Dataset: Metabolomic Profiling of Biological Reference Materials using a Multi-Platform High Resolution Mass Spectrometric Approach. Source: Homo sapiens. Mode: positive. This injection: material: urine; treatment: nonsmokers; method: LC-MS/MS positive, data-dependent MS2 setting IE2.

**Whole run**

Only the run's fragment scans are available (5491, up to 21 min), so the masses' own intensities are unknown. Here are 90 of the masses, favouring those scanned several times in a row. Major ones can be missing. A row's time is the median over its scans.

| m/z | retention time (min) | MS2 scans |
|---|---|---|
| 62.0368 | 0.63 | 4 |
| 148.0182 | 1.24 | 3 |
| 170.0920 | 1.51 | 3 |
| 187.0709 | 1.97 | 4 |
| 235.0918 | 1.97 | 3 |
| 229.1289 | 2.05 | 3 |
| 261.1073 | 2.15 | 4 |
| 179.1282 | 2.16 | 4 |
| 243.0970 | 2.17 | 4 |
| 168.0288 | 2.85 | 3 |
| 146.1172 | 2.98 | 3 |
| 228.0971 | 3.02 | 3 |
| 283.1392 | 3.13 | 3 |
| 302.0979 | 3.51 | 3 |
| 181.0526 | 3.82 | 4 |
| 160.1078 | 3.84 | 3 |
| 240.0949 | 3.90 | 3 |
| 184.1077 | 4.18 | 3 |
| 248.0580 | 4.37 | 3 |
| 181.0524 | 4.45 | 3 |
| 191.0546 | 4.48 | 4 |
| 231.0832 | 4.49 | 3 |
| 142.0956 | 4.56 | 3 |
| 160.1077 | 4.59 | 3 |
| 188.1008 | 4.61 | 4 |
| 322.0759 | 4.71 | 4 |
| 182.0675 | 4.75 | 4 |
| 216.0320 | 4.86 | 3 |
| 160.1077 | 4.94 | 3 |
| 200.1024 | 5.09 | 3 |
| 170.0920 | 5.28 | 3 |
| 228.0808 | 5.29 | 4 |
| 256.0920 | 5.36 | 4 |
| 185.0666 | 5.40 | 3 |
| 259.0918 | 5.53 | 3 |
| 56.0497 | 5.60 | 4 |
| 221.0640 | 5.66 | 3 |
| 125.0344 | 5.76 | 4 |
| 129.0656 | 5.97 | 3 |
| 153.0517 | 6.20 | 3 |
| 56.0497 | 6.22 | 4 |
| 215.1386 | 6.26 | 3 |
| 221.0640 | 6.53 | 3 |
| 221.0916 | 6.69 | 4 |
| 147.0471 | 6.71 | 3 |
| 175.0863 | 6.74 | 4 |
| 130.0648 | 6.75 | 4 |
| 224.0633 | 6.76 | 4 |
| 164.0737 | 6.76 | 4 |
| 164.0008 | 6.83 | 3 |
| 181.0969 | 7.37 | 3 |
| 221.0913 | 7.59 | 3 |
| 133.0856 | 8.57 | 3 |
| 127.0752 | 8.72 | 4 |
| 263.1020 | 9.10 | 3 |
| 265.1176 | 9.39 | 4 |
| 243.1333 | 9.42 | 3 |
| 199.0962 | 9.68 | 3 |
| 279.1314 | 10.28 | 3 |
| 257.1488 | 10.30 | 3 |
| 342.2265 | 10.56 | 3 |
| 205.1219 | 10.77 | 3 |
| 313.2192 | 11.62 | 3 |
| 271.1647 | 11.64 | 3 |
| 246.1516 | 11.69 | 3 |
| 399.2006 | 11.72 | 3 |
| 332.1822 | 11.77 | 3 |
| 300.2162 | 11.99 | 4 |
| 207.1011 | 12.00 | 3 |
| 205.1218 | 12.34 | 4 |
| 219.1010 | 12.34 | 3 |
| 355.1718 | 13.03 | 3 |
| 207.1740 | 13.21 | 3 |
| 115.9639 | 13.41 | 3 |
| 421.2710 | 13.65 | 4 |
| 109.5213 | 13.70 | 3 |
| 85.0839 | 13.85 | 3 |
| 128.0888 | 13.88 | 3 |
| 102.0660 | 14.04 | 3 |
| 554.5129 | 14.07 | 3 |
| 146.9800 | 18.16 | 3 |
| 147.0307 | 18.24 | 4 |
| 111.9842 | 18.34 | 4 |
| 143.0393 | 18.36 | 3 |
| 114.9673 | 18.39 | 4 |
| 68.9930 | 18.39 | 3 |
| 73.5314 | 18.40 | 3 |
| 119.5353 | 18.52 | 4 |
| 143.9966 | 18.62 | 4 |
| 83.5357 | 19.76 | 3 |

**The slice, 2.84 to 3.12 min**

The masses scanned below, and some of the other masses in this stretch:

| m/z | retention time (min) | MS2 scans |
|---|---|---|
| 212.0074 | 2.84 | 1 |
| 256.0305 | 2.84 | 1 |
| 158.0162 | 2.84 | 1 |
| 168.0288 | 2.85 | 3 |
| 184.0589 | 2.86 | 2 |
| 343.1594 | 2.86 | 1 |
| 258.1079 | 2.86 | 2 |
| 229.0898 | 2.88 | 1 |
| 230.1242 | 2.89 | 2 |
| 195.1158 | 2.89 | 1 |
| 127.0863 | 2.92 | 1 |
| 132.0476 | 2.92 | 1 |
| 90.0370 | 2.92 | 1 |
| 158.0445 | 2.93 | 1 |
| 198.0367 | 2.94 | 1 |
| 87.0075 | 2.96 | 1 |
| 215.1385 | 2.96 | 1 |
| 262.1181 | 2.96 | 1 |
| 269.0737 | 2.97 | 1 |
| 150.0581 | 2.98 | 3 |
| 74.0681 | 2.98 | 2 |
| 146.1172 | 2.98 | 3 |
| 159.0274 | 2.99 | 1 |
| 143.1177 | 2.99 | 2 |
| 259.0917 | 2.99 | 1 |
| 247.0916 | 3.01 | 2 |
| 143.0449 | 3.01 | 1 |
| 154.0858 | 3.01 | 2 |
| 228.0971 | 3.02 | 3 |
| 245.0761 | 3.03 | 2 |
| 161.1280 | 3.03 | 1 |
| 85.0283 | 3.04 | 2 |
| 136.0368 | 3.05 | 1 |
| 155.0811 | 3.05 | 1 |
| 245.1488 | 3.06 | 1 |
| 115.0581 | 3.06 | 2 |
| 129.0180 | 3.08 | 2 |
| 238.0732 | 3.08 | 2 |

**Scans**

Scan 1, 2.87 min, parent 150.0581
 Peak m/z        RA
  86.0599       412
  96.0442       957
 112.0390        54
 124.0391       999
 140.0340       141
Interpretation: Likely formula C5H11NO2S ([M+H]+, ion C5H12NO2S+). A better scan would help confirm this. (p = 0.79).
Peak assignments: m/z 86.0599 C4H8NO+; m/z 96.0442 C5H6NO+

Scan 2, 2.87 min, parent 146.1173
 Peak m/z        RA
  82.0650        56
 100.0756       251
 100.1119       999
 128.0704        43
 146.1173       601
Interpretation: Ion formula C7H16NO2+; adduct and structure open. (p = 1.00).
Peak assignments: m/z 82.0650 C5H8N+; m/z 100.0756 C5H10NO+; m/z 100.1119 C6H14N+; m/z 146.1173 precursor

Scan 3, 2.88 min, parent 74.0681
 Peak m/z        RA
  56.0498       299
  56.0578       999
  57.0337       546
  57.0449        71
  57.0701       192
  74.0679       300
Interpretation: Ion formula C4H9O+; adduct and structure open. What was isolated is the M+1 isotope of that ion.

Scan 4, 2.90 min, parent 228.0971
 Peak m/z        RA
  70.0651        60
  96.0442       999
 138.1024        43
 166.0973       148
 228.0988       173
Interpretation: Ion formula C9H14N3O4+; adduct and structure open. (p = 0.98).
Peak assignments: m/z 70.0651 C4H8N+; m/z 96.0442 C5H6NO+; m/z 138.1024 C7H12N3+; m/z 166.0973 C8H12N3O+; m/z 228.0988 precursor

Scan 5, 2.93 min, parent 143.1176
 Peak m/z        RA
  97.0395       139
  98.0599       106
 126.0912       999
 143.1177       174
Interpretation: Ion formula C7H15N2O+; adduct and structure open. (p = 1.00).
Peak assignments: m/z 98.0599 C5H8NO+; m/z 126.0912 C7H12NO+; m/z 143.1177 precursor

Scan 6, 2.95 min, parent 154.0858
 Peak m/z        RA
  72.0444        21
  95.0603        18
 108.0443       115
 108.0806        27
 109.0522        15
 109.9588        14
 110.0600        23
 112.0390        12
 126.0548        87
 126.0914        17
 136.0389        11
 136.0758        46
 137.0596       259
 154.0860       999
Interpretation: Ion formula C8H12NO2+; adduct and structure open. (p = 1.00).
Peak assignments: m/z 72.0444 C3H6NO+; m/z 108.0443 C6H6NO+; m/z 108.0806 C7H10N+; m/z 110.0600 C6H8NO+; m/z 112.0390 C5H6NO2+; m/z 126.0548 C6H8NO2+; m/z 126.0914 C7H12NO+; m/z 136.0758 C8H10NO+; m/z 137.0596 C8H9O2+; m/z 154.0860 precursor

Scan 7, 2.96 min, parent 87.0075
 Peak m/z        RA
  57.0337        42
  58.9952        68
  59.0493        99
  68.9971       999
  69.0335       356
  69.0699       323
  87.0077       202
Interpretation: Ion formula C3H3O3+; adduct and structure open. Possibly formed in the source. (p = 0.96).
Peak assignments: m/z 68.9971 C3HO2+; m/z 87.0077 precursor

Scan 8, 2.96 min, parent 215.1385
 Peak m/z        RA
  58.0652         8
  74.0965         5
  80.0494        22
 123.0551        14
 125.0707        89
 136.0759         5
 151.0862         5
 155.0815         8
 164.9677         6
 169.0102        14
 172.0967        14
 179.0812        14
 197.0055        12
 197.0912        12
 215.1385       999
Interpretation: Ion formula C10H19N2O3+; adduct and structure open. A better scan would help confirm this. (p = 0.96).
Peak assignments: m/z 58.0652 C3H8N+; m/z 74.0965 C4H12N+; m/z 80.0494 C5H6N+; m/z 125.0707 C6H9N2O+; m/z 136.0759 C8H10NO+; m/z 151.0862 C8H11N2O+; m/z 155.0815 C7H11N2O2+; m/z 172.0967 C8H14NO3+; m/z 215.1385 precursor

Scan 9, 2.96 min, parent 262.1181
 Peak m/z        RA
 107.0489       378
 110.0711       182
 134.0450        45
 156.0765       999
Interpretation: Likely formula C13H15N3O3 ([M+H]+, ion C13H16N3O3+). (p = 0.96).
Peak assignments: m/z 107.0489 C7H7O+; m/z 110.0711 C5H8N3+; m/z 156.0765 C6H10N3O2+

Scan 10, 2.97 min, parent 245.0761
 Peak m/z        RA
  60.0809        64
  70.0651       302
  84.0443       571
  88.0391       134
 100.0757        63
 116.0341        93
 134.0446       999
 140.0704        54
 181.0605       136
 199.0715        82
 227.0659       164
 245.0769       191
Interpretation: Tentatively PyroGlu-Asp, O=C(O)CC(NC(=O)C1CCC(=O)N1)C(=O)O or a related isomer (C9H12N2O6, [M+H]+). (p = 0.65).
Peak assignments: m/z 60.0809 C3H10N+; m/z 70.0651 C4H8N+; m/z 84.0443 C4H6NO+; m/z 88.0391 C3H6NO2+; m/z 100.0757 C5H10NO+; m/z 116.0341 C4H6NO3+; m/z 134.0446 C4H8NO4+; m/z 140.0704 C7H10NO2+; m/z 181.0605 C8H9N2O3+; m/z 199.0715 C8H11N2O4+; m/z 227.0659 C9H11N2O5+; m/z 245.0769 precursor

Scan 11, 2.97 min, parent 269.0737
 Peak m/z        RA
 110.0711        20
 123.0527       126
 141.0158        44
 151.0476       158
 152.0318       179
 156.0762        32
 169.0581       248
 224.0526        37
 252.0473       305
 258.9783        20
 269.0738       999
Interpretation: Likely formula C9H14N2O6 ([M+Na]+, ion C9H14N2NaO6+). Another ion of the same compound would help confirm this. (p = 0.93).
Peak assignments: m/z 123.0527 C4H8N2NaO+; m/z 141.0158 C4H6NaO4+; m/z 151.0476 C5H8N2NaO2+; m/z 152.0318 C5H7NNaO3+; m/z 169.0581 C5H10N2NaO3+; m/z 224.0526 C8H11NNaO5+; m/z 252.0473 C9H11NNaO6+; m/z 269.0738 precursor

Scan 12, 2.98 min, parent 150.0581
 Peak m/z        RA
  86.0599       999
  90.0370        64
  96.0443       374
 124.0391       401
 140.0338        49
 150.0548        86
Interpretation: Likely formula C5H11NO2S ([M+H]+, ion C5H12NO2S+). A better scan would help confirm this. (p = 0.80).
Peak assignments: m/z 86.0599 C4H8NO+; m/z 90.0370 C3H8NS+; m/z 96.0443 C5H6NO+

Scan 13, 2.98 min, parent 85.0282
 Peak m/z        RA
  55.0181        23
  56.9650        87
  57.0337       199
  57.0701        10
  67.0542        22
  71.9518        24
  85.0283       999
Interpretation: Likely formula C4H4O2 ([M+H]+, ion C4H5O2+). (p = 0.87).
Peak assignments: m/z 55.0181 C3H3O+; m/z 57.0337 C3H5O+; m/z 85.0283 precursor

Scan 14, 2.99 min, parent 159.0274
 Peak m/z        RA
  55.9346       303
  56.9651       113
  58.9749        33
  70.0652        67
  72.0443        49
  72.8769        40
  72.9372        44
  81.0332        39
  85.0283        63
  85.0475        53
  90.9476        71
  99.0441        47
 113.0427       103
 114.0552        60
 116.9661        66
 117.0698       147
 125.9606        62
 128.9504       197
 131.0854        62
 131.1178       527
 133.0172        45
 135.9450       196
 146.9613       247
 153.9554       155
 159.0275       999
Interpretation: Likely inorganic or metal-containing ion. (p = 0.80)

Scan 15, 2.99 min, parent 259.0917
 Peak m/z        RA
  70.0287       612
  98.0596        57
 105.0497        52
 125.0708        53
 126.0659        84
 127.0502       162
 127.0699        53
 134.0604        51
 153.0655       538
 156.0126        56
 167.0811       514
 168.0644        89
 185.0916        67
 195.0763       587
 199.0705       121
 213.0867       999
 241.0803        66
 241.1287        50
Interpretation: Likely formula C10H14N2O6 ([M+H]+, ion C10H15N2O6+). (p = 0.94).
Ranked candidates for C10H14N2O6 [M+H]+: O=C(O)CCC1N=C(O)C(CCC(=O)O)N=C1O: 0.13; other: 0.87
Peak assignments: m/z 70.0287 C3H4NO+; m/z 98.0596 C5H8NO+; m/z 125.0708 C6H9N2O+; m/z 127.0502 C5H7N2O2+; m/z 134.0604 C8H8NO+; m/z 153.0655 C7H9N2O2+; m/z 167.0811 C8H11N2O2+; m/z 168.0644 C8H10NO3+; m/z 185.0916 C8H13N2O3+; m/z 195.0763 C9H11N2O3+; m/z 199.0705 C8H11N2O4+; m/z 213.0867 C9H13N2O4+

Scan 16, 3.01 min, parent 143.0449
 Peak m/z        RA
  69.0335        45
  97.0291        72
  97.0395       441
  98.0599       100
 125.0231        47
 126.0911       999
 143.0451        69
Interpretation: Likely formula C5H6N2O3 ([M+H]+, ion C5H7N2O3+). Much of the strong signal is not assigned to this ion.

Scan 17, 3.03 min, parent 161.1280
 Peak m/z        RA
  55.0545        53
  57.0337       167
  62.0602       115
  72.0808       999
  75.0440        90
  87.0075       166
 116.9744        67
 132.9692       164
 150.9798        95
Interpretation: Ion formula C7H17N2O2+; adduct and structure open. (p = 1.00). Class: Carboxylic acids and derivatives.
Peak assignments: m/z 55.0545 C4H7+; m/z 57.0337 C3H5O+; m/z 62.0602 C2H8NO+; m/z 72.0808 C4H10N+; m/z 75.0440 C3H7O2+

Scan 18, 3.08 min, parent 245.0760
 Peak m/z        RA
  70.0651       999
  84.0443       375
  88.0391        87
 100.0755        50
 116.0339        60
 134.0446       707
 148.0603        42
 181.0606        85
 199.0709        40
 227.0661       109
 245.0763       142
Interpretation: Likely formula C9H12N2O6 ([M+H]+, ion C9H13N2O6+). (p = 0.89).
Ranked candidates: PyroGlu-Asp, O=C(O)CC(NC(=O)C1CCC(=O)N1)C(=O)O as [M+H]+: 0.50; NC(CCC(=O)O)C(=O)NC(CC(=O)O)C(=O)O as [M+H-H2O]+: 0.04; other: 0.46
Peak assignments: m/z 70.0651 C4H8N+; m/z 84.0443 C4H6NO+; m/z 88.0391 C3H6NO2+; m/z 100.0755 C5H10NO+; m/z 116.0339 C4H6NO3+; m/z 134.0446 C4H8NO4+; m/z 148.0603 C5H10NO4+; m/z 181.0606 C8H9N2O3+; m/z 199.0709 C8H11N2O4+; m/z 227.0661 C9H11N2O5+; m/z 245.0763 precursor

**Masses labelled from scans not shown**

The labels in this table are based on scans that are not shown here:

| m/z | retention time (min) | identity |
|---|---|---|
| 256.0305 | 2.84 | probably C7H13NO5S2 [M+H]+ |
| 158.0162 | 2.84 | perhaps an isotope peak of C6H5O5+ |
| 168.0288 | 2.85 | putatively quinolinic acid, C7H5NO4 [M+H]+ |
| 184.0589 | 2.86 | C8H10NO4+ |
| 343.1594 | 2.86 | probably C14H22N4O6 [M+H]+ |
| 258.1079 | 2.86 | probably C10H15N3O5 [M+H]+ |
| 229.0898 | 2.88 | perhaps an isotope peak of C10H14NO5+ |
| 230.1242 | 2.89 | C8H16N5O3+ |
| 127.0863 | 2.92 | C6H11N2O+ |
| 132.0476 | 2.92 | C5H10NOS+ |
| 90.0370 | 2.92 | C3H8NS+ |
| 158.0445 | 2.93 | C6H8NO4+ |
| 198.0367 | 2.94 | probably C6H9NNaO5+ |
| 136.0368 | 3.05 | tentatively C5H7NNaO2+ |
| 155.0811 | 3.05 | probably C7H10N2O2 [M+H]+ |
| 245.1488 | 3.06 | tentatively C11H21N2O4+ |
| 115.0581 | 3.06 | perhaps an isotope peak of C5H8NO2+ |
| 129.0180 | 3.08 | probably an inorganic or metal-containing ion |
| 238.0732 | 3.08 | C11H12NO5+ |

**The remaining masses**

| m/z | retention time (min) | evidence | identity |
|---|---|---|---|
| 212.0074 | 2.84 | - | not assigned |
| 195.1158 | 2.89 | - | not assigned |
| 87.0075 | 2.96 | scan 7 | probably C3H3O3+ |
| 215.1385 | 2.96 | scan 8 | probably C10H19N2O3+ |
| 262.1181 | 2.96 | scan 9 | probably C13H15N3O3 [M+H]+ |
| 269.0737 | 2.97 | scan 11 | probably C9H14N2O6 [M+Na]+ |
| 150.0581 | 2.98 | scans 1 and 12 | probably C5H11NO2S [M+H]+ |
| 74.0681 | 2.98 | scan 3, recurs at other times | perhaps an isotope peak of C4H9O+ (perhaps background, or a peak's tail) |
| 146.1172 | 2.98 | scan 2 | C7H16NO2+ |
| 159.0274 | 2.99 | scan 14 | probably an inorganic or metal-containing ion |
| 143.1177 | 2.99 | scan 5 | C7H15N2O+ |
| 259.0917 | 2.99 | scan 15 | probably C10H14N2O6 [M+H]+ |
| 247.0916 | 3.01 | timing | probably [M+H]+ of the molecule that gives 269.0737 (C9H14N2O6) |
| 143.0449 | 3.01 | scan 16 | probably C5H6N2O3 [M+H]+ (the spectrum may be mixed) |
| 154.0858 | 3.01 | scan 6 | C8H12NO2+ |
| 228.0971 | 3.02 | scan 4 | C9H14N3O4+ |
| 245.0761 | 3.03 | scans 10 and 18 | tentatively PyroGlu-Asp or an isomer, C9H12N2O6 [M+H]+ |
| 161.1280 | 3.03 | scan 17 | C7H17N2O2+ |
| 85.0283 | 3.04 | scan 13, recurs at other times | probably C4H4O2 [M+H]+ (perhaps background, or a peak's tail) |

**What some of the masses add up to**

- At 2.97 min, 2 masses probably come from one molecule, C9H14N2O6: 269.0737 [M+Na]+ and 247.0916 [M+H]+.